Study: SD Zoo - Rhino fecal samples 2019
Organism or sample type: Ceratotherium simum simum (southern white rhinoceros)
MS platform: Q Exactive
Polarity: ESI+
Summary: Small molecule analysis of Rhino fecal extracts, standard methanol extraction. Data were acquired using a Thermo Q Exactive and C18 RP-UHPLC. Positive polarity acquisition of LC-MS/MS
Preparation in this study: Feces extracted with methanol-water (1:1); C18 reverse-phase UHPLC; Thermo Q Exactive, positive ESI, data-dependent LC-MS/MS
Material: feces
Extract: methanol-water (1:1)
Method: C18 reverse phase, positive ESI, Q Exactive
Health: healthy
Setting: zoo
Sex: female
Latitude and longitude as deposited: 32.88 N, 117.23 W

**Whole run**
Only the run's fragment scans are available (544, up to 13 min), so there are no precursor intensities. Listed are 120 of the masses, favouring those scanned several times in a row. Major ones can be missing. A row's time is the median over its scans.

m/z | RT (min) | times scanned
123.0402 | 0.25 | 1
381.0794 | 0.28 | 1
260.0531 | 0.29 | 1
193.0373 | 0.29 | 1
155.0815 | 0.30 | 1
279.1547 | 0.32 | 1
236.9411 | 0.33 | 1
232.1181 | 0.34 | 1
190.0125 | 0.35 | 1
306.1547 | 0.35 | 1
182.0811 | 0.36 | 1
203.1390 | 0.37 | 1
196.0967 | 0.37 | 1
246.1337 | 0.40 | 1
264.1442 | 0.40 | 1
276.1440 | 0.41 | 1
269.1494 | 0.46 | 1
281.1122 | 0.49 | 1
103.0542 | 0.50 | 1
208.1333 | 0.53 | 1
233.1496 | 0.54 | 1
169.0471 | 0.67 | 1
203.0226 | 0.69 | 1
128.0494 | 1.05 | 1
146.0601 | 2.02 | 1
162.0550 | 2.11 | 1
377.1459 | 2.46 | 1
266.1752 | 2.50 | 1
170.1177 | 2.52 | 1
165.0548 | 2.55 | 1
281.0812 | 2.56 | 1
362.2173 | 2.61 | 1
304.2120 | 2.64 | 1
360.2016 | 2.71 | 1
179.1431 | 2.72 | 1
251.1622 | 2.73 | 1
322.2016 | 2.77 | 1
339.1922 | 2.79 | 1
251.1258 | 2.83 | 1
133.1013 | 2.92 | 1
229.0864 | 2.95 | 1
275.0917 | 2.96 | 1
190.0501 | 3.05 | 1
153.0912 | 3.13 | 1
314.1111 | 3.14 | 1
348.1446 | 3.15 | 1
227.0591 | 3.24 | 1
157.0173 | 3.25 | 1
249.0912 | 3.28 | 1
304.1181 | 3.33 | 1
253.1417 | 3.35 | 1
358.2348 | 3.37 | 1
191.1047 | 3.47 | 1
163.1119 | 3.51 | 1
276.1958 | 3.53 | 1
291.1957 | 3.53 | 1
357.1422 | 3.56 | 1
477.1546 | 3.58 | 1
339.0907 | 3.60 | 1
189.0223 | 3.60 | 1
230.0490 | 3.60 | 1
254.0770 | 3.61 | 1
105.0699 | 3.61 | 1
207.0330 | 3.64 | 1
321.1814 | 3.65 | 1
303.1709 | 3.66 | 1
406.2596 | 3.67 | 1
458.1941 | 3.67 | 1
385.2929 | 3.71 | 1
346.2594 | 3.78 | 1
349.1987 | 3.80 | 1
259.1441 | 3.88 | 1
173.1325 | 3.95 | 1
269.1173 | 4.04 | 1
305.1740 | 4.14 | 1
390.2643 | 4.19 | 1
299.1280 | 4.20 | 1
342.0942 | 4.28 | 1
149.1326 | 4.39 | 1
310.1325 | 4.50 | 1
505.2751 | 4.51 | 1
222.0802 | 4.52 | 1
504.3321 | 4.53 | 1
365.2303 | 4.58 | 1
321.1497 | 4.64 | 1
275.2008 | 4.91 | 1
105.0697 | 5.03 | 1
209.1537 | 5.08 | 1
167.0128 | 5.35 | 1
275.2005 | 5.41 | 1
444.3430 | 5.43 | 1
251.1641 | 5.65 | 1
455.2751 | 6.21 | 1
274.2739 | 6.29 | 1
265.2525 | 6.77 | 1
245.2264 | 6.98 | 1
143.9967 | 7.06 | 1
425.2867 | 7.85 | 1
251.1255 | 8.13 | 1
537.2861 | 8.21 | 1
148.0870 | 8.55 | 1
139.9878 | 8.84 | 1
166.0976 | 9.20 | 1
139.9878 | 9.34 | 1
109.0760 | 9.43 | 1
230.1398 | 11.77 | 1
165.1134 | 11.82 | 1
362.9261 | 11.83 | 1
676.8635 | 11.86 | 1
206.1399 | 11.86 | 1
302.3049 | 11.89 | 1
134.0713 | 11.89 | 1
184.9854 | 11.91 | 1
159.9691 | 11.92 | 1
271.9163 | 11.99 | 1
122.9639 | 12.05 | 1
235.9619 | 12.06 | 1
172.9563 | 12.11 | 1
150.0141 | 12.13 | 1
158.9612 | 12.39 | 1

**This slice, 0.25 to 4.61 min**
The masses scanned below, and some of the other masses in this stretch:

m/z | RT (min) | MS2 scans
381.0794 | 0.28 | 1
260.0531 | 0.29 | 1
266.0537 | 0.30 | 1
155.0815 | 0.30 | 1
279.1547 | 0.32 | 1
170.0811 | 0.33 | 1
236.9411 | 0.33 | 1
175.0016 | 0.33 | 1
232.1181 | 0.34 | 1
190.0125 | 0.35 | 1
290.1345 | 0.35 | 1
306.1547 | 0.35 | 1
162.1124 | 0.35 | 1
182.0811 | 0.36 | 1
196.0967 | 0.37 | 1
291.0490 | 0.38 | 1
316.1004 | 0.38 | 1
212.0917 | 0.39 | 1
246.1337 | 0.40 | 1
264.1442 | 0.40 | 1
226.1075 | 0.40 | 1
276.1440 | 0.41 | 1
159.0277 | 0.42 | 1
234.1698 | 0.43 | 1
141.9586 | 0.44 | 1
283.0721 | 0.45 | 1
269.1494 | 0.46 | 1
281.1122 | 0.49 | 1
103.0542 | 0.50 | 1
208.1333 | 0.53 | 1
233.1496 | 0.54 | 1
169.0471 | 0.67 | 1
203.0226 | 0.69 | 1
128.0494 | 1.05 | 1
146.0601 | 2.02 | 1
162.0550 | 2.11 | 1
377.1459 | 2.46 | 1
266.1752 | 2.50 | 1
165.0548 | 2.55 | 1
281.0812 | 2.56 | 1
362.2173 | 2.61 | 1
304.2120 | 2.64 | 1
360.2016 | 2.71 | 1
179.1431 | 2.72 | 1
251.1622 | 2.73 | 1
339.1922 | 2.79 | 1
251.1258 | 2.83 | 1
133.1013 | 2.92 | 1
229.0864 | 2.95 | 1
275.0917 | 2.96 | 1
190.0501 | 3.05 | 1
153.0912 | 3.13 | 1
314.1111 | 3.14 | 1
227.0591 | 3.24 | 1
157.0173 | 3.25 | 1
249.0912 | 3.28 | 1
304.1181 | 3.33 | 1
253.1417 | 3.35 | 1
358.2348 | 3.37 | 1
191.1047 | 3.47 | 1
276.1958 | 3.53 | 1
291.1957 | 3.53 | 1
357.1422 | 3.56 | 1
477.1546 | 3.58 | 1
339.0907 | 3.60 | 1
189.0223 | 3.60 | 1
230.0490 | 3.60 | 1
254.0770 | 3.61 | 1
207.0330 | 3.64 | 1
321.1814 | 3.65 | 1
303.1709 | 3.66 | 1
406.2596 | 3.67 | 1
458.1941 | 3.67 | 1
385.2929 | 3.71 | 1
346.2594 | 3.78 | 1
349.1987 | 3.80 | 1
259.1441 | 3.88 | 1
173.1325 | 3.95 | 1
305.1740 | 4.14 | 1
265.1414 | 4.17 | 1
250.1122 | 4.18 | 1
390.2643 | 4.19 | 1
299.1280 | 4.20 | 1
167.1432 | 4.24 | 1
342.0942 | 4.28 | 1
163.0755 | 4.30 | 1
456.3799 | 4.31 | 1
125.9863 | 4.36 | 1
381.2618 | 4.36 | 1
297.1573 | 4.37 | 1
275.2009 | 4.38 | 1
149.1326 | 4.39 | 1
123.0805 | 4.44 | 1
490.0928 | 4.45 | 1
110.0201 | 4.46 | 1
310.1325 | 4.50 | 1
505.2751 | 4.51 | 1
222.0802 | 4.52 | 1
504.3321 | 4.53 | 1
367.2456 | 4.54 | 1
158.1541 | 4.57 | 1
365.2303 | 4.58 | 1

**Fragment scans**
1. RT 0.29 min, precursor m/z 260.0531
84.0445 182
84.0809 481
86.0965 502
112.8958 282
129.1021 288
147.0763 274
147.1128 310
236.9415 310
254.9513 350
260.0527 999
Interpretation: Best ion formula, uncertain: C8H15KNO6+. Another ion of the same compound would help confirm this.

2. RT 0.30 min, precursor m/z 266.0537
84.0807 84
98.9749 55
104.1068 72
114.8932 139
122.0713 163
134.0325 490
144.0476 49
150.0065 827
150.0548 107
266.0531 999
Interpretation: [M+K]+ of C9H13N3O4; best candidate, uncertain: Deoxycytidine, N=c1ccn(C2CC(O)C(CO)O2)c(O)n1.
Possible structures for C9H13N3O4 [M+K]+ (probability): Deoxycytidine, N=c1ccn(C2CC(O)C(CO)O2)c(O)n1: 57%; not listed: 43%
Peak assignments: 266.0531 C9H13KN3O4+ (precursor); 150.0548 C8H8NO2+; 150.0065 C4H5KN3O+; 122.0713 C6H8N3+; 84.0807 C5H10N+

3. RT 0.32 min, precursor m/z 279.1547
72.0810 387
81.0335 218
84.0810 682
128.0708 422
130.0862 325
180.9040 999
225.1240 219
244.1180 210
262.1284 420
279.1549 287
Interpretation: Ion C11H23N2O6+, likely [M+H]+ of C11H22N2O6; structure open. Class: Carboxylic acids and derivatives.
Possible structures for C11H22N2O6 [M+H]+ (probability): NC(CCCCNCC(=O)C(O)C(O)CO)C(=O)O: 40%; not listed: 60%
Peak assignments: 279.1549 C11H23N2O6+ (precursor); 262.1284 C11H20NO6+ loss of NH3; 244.1180 C11H18NO5+ loss of H2O + NH3; 225.1240 C11H17N2O3+ loss of 3 H2O; 130.0862 C6H12NO2+; 128.0708 C6H10NO2+; 84.0810 C5H10N+; 81.0335 C5H5O+; 72.0810 C4H10N+

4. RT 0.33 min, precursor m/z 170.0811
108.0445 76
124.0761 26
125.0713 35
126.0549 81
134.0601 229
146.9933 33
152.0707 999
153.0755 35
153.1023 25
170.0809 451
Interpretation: [M+H]+ of C8H11NO3, probably pyridoxine, Cc1ncc(CO)c(CO)c1O.
Possible structures for C8H11NO3 [M+H]+ (probability): pyridoxine, Cc1ncc(CO)c(CO)c1O: 80%; not listed: 20%
Peak assignments: 170.0809 C8H12NO3+ (precursor); 152.0707 C8H10NO2+ loss of H2O; 134.0601 C8H8NO+ loss of 2 H2O; 126.0549 C6H8NO2+ loss of C2H4O; 108.0445 C6H6NO+ loss of C2H6O2

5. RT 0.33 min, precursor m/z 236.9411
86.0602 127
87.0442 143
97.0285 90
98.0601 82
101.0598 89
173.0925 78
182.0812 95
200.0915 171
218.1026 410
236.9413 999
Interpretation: Reads as inorganic or metal-containing ion. This scan alone may not settle the call.

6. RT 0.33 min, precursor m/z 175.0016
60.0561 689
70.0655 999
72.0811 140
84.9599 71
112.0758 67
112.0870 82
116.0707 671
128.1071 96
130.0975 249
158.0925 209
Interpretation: No formula scored well. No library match.

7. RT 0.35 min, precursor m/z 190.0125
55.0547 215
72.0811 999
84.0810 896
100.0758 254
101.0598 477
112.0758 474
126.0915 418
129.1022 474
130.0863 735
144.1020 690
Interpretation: No formula scored well. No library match.

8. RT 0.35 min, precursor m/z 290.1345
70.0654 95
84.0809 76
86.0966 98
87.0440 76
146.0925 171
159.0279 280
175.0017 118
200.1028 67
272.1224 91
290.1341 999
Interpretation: Low-mass fragments fit 146.0925 C5H12N3O2+, 87.0440 C4H7O2+, 86.0966 C5H12N+, 84.0809 C5H10N+, 70.0654 C4H8N+. Commonly read as 86.0966 (leucine or isoleucine immonium), 84.0809 (lysine or pipecolate immonium), 70.0654 (proline immonium), though other structures fit. No formula scored well. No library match.

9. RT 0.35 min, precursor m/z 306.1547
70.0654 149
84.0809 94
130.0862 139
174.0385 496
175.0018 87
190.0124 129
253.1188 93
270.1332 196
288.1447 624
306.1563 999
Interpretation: Best ion formula, uncertain: C13H24NO7+.
Peak assignments: 306.1563 C13H24NO7+ (precursor); 288.1447 C13H22NO6+ loss of H2O; 270.1332 C13H20NO5+ loss of 2 H2O; 130.0862 C6H12NO2+; 84.0809 C5H10N+; 70.0654 C4H8N+

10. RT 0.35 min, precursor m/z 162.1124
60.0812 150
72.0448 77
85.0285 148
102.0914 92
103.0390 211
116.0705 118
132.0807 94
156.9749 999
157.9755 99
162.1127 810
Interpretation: Composition C7H16NO3+; not identified further.

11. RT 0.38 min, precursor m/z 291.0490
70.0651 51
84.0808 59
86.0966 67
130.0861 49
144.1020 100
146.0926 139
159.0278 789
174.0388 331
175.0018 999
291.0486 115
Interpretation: [M+K]+ of C10H12N4O4; best candidate, uncertain: Deoxyinosine, O=c1[nH]cnc2c1ncn2C1CC(O)C(CO)O1.
Possible structures for C10H12N4O4 [M+K]+ (probability): Deoxyinosine, O=c1[nH]cnc2c1ncn2C1CC(O)C(CO)O1: 61%; not listed: 39%
Peak assignments: 291.0486 C10H12KN4O4+ (precursor); 174.0388 C4H6N4O4+•; 84.0808 C5H10N+; 70.0651 C4H8N+

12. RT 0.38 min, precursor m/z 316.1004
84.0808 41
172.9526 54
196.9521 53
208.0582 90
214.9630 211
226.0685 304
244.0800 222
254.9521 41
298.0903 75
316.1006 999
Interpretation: [M+Na]+ of C11H19NO8; best candidate, uncertain: N-Acetylmuramic Acid, CC(=O)NC1C(O)OC(CO)C(O)C1OC(C)C(=O)O.
Possible structures for C11H19NO8 [M+Na]+ (probability): N-Acetylmuramic Acid, CC(=O)NC1C(O)OC(CO)C(O)C1OC(C)C(=O)O: 76%; CC(=O)NC1C(O)OC(CO)C(O)C1OCCC(=O)O: 4%; CC(=O)NC(C=O)C(OCCC(=O)O)C(O)C(O)CO: 3%; not listed: 17%
Peak assignments: 316.1006 C11H19NNaO8+ (precursor); 298.0903 C11H17NNaO7+ loss of H2O; 244.0800 C8H15NNaO6+ loss of C3H4O2; 226.0685 C8H13NNaO5+ loss of C3H6O3; 208.0582 C8H11NNaO4+; 84.0808 C5H10N+

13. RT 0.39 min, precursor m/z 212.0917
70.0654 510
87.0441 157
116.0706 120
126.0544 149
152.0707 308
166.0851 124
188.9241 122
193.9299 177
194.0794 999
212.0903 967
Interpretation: Mass differences fit C2H4O2 to 152.0707. Low-mass fragments fit 152.0707 C8H10NO2+, 116.0706 C5H10NO2+, 87.0441 C4H7O2+, 70.0654 C4H8N+. Commonly read as 70.0654 (proline immonium), though other structures fit. No formula scored well. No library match.

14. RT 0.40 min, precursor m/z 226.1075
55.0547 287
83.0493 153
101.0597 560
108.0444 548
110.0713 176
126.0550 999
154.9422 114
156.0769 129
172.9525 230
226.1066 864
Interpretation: Ion C11H16NO4+, likely [M+H]+ of C11H15NO4; structure open.
Peak assignments: 226.1066 C11H16NO4+ (precursor); 126.0550 C6H8NO2+; 108.0444 C6H6NO+; 101.0597 C5H9O2+; 83.0493 C5H7O+; 55.0547 C4H7+

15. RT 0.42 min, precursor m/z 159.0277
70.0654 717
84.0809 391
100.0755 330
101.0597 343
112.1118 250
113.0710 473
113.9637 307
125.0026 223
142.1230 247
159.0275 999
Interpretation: No formula scored well. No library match.

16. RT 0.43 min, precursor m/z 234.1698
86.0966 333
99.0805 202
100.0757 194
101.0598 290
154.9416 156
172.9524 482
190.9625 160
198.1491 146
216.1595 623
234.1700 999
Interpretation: Ion C11H24NO4+, likely [M+H]+ of C11H23NO4; structure open.
Peak assignments: 234.1700 C11H24NO4+ (precursor); 216.1595 C11H22NO3+ loss of H2O; 198.1491 C11H20NO2+ loss of 2 H2O; 101.0598 C5H9O2+; 100.0757 C5H10NO+; 99.0805 C6H11O+; 86.0966 C5H12N+

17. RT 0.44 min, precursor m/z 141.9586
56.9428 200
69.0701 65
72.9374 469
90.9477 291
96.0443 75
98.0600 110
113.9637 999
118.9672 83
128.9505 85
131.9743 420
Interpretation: Reads as inorganic or metal-containing ion.

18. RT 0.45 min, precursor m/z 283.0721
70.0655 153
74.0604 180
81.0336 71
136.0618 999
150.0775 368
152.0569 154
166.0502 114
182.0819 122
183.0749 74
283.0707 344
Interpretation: Ion C10H16N2NaO4S+, likely [M+Na]+ of C10H16N2O4S; structure open. Another ion of the same compound would help confirm this.
Peak assignments: 283.0707 C10H16N2NaO4S+ (precursor); 183.0749 C6H12N2NaO3+ loss of C4H4OS; 182.0819 C9H12NO3+; 166.0502 C8H8NO3+; 81.0336 C5H5O+; 74.0604 C3H8NO+; 70.0655 C4H8N+

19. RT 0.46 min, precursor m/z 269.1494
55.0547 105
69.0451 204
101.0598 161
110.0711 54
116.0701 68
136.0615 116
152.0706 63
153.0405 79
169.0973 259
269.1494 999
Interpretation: Best ion formula, uncertain: C13H21N2O4+. This scan alone may not settle the call.
Peak assignments: 269.1494 C13H21N2O4+ (precursor); 169.0973 C8H13N2O2+; 152.0706 C8H10NO2+; 116.0701 C5H10NO2+; 101.0598 C5H9O2+; 69.0451 C3H5N2+; 55.0547 C4H7+

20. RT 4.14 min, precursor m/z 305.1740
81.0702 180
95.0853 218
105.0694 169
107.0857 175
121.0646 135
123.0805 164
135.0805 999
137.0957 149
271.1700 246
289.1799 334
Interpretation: Low-mass fragments fit 135.0805 C9H11O+, 123.0805 C8H11O+, 121.0646 C8H9O+, 107.0857 C8H11+, 105.0694 C8H9+, 95.0853 C7H11+, 81.0702 C6H9+. Formula candidates: C18H25O4+, score 0.25. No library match. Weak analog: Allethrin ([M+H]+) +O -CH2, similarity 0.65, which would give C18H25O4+.

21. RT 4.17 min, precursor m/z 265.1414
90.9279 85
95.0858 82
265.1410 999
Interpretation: Best ion formula, uncertain: C13H22NaO4+. This scan alone may not settle the call.

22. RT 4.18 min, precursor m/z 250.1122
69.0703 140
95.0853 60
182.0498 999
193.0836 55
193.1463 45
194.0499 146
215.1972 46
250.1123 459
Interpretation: [M+H]+ of C11H15N5S; best candidate, uncertain: N-(3-methylbut-2-enyl)-2-methylsulfanyl-7H-purin-6-amine, CSc1nc(NCC=C(C)C)c2[nH]cnc2n1.
Possible structures for C11H15N5S [M+H]+ (probability): N-(3-methylbut-2-enyl)-2-methylsulfanyl-7H-purin-6-amine, CSc1nc(NCC=C(C)C)c2[nH]cnc2n1: 60%; not listed: 40%
Peak assignments: 250.1123 C11H16N5S+ (precursor); 194.0499 C7H8N5S+ loss of C4H8; 182.0498 C6H8N5S+ loss of C5H8; 95.0853 C7H11+; 69.0703 C5H9+

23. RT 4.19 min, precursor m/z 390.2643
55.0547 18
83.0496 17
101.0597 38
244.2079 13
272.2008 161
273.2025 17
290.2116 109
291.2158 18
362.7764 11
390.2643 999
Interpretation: Composition C23H36NO4+; not identified further. This scan alone may not settle the call.
Peak assignments: 390.2643 C23H36NO4+ (precursor); 290.2116 C18H28NO2+; 272.2008 C18H26NO+; 101.0597 C5H9O2+; 83.0496 C5H7O+; 55.0547 C4H7+

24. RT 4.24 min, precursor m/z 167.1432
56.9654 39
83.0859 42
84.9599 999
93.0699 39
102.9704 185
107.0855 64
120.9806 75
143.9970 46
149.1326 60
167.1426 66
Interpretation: Composition C11H19O+; not identified further. Some main peaks are unassigned, so the spectrum may be mixed.

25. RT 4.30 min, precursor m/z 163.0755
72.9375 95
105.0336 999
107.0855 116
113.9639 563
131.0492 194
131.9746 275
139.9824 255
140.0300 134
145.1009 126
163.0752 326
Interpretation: Composition C10H11O2+; not identified further. This scan alone may not settle the call.

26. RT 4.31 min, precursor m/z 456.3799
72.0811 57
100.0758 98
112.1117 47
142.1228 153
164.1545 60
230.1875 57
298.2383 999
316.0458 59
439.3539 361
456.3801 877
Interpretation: Ion C25H50N3O4+, likely [M+H]+ of C25H49N3O4; structure open. Class: Fatty Acyls. This scan alone may not settle the call.
Peak assignments: 456.3801 C25H50N3O4+ (precursor); 439.3539 C25H47N2O4+ loss of NH3; 298.2383 C17H32NO3+; 142.1228 C8H16NO+; 112.1117 C7H14N+; 100.0758 C5H10NO+; 72.0811 C4H10N+

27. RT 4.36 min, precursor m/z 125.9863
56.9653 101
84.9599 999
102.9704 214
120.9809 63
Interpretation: Reads as calcium adduct ion (CaC3H4NO2+).

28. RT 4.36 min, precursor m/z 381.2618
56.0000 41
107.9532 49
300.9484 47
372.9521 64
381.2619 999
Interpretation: Best ion formula, uncertain: C20H38NaO5+. This scan alone may not settle the call.

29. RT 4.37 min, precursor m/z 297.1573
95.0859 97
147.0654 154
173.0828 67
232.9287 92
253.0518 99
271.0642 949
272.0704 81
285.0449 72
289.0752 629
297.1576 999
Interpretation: Reads as magnesium adduct ion (MgC9H27N3O4S+).

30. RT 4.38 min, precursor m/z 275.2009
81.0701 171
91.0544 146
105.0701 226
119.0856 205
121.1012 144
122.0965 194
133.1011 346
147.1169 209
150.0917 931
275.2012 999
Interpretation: Composition C18H27O2+; not identified further.
Peak assignments: 275.2012 C18H27O2+ (precursor); 147.1169 C11H15+; 133.1011 C10H13+; 121.1012 C9H13+; 119.0856 C9H11+; 105.0701 C8H9+; 91.0544 C7H7+; 81.0701 C6H9+

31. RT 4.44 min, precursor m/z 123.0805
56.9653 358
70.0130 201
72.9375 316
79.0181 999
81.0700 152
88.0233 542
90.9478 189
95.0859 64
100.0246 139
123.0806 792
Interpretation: Ion C8H11O+, likely [M+H]+ of C8H10O; structure open.

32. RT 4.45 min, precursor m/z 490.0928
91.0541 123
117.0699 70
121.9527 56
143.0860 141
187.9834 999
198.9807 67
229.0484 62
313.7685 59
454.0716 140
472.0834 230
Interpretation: Mass differences fit H2O to 472.0834, 2 H2O to 454.0716. Low-mass fragments fit 143.0860 C11H11+, 117.0699 C9H9+, 91.0541 C7H7+. No formula scored well. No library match.

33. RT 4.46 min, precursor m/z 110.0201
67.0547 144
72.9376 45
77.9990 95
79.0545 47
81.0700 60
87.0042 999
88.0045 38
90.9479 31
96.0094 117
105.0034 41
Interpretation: No formula scored well. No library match.

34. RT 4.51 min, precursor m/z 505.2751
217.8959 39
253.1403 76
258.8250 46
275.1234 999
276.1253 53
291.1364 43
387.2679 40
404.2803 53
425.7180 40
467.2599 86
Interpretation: Formula candidates: C23H41N2O10+, score 0.16. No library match.

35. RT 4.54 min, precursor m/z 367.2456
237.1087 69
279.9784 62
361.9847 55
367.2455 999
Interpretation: Best ion formula, uncertain: C19H36NaO5+.

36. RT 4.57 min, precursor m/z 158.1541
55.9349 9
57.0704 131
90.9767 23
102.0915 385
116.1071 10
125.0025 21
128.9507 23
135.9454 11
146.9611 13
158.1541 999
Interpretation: Ion C9H20NO+, likely [M+H]+ of C9H19NO; structure open. This scan alone may not settle the call.
Possible structures for C9H19NO [M+H]+ (probability): 3-methyl-N-(2-methylpropyl)butanamide, CC(C)CNC(=O)CC(C)C: 4%; N,N-dibutylformamide, CCCCN(C=O)CCCC: 4%; N-(2-methylpropyl)pentanamide, CCCCC(=O)NCC(C)C: 4%; not listed: 88%
Peak assignments: 158.1541 C9H20NO+ (precursor); 102.0915 C5H12NO+ loss of C4H8; 57.0704 C4H9+

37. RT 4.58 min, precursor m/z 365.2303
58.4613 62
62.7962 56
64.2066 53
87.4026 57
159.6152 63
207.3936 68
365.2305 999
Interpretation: Best ion formula, uncertain: C19H34NaO5+. This scan alone may not settle the call.

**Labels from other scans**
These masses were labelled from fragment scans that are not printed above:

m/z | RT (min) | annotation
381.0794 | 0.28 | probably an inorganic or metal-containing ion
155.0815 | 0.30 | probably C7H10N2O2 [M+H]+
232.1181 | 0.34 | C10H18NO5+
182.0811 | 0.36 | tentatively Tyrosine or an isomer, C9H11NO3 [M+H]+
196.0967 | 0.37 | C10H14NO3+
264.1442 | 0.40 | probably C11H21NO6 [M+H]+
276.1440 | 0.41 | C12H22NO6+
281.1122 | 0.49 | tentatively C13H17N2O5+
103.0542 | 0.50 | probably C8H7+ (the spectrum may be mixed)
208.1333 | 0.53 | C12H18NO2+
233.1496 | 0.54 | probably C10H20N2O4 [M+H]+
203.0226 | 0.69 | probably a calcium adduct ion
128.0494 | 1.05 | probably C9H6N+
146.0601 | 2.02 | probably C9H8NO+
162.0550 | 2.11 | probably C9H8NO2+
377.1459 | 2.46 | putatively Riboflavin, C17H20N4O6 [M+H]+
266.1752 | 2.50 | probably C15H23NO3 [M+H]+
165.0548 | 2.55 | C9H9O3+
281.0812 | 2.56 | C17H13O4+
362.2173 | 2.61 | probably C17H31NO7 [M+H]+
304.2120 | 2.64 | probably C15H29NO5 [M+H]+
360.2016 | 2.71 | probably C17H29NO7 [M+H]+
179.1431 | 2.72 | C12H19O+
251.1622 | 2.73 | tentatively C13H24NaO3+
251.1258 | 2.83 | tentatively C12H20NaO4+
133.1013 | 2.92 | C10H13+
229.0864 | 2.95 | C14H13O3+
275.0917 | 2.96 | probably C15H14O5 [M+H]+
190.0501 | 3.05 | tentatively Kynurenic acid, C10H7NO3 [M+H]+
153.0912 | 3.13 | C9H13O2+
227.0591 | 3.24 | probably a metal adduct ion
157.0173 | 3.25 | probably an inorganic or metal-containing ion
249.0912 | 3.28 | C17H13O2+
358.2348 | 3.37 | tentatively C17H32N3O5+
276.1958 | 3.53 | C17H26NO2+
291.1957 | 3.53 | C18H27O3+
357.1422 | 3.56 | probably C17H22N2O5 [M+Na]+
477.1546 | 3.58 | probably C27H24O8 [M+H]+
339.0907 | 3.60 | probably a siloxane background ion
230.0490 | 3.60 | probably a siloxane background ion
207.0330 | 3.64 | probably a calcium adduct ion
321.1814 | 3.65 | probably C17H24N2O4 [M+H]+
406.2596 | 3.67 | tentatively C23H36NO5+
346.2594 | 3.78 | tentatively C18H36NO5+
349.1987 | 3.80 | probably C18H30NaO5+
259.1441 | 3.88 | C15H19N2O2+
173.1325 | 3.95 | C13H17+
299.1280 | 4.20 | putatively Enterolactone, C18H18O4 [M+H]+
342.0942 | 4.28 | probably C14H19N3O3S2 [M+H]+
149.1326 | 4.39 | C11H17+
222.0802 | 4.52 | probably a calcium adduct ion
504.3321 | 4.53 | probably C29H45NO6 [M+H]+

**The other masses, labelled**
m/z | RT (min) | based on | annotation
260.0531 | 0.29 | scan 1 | tentatively C8H15KNO6+
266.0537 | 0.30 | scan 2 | tentatively Deoxycytidine, C9H13N3O4 [M+K]+
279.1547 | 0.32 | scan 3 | probably C11H22N2O6 [M+H]+
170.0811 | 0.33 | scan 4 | likely pyridoxine, C8H11NO3 [M+H]+
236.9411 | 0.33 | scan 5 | probably an inorganic or metal-containing ion
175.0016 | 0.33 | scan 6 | unknown
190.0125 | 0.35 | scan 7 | unknown
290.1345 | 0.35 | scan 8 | unknown
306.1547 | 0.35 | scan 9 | tentatively C13H24NO7+
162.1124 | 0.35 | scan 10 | probably C7H16NO3+
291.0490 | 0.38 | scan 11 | tentatively Deoxyinosine, C10H12N4O4 [M+K]+
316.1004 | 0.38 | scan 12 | tentatively N-Acetylmuramic Acid, C11H19NO8 [M+Na]+
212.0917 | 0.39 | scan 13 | unknown
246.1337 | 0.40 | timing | probably [M+H-H2O]+ of the molecule that gives 264.1442 (C11H21NO6)
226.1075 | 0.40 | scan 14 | probably C11H15NO4 [M+H]+
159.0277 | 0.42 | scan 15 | unknown
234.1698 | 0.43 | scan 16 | probably C11H23NO4 [M+H]+
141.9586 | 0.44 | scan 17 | probably an inorganic or metal-containing ion
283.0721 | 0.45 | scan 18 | probably C10H16N2O4S [M+Na]+
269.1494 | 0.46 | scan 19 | tentatively C13H21N2O4+
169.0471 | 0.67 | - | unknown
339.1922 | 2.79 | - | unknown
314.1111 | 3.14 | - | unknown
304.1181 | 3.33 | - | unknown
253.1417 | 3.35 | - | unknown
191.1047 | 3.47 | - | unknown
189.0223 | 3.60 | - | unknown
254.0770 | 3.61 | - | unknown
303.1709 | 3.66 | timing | probably [M+H-H2O]+ of the molecule that gives 321.1814 (C17H24N2O4)
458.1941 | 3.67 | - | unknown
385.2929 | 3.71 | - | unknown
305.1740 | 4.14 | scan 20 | unknown
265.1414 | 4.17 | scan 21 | tentatively C13H22NaO4+
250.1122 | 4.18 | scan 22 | tentatively N-(3-methylbut-2-enyl)-2-methylsulfanyl-7H-purin-6-amine, C11H15N5S [M+H]+
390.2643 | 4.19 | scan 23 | probably C23H36NO4+
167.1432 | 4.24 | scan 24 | probably C11H19O+ (the spectrum may be mixed)
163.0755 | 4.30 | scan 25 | probably C10H11O2+
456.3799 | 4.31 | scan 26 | probably C25H49N3O4 [M+H]+
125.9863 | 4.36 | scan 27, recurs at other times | probably a calcium adduct ion (perhaps background, or a peak's tail)
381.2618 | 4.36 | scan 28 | tentatively C20H38NaO5+
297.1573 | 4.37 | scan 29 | probably a magnesium adduct ion
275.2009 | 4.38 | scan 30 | C18H27O2+
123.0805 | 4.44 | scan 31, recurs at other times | probably C8H10O [M+H]+ (perhaps background, or a peak's tail)
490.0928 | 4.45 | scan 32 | unknown
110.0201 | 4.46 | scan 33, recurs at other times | unknown (perhaps background, or a peak's tail)
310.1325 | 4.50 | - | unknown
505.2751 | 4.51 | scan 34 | unknown
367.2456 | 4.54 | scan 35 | tentatively C19H36NaO5+
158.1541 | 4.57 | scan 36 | probably C9H19NO [M+H]+
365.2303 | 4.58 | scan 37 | tentatively C19H34NaO5+

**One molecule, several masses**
- At 0.40 min, 2 masses probably come from one molecule, C11H21NO6: 264.1442 [M+H]+ and 246.1337 [M+H-H2O]+.
- At 3.65 min, 2 masses probably come from one molecule, C17H24N2O4: 321.1814 [M+H]+ and 303.1709 [M+H-H2O]+.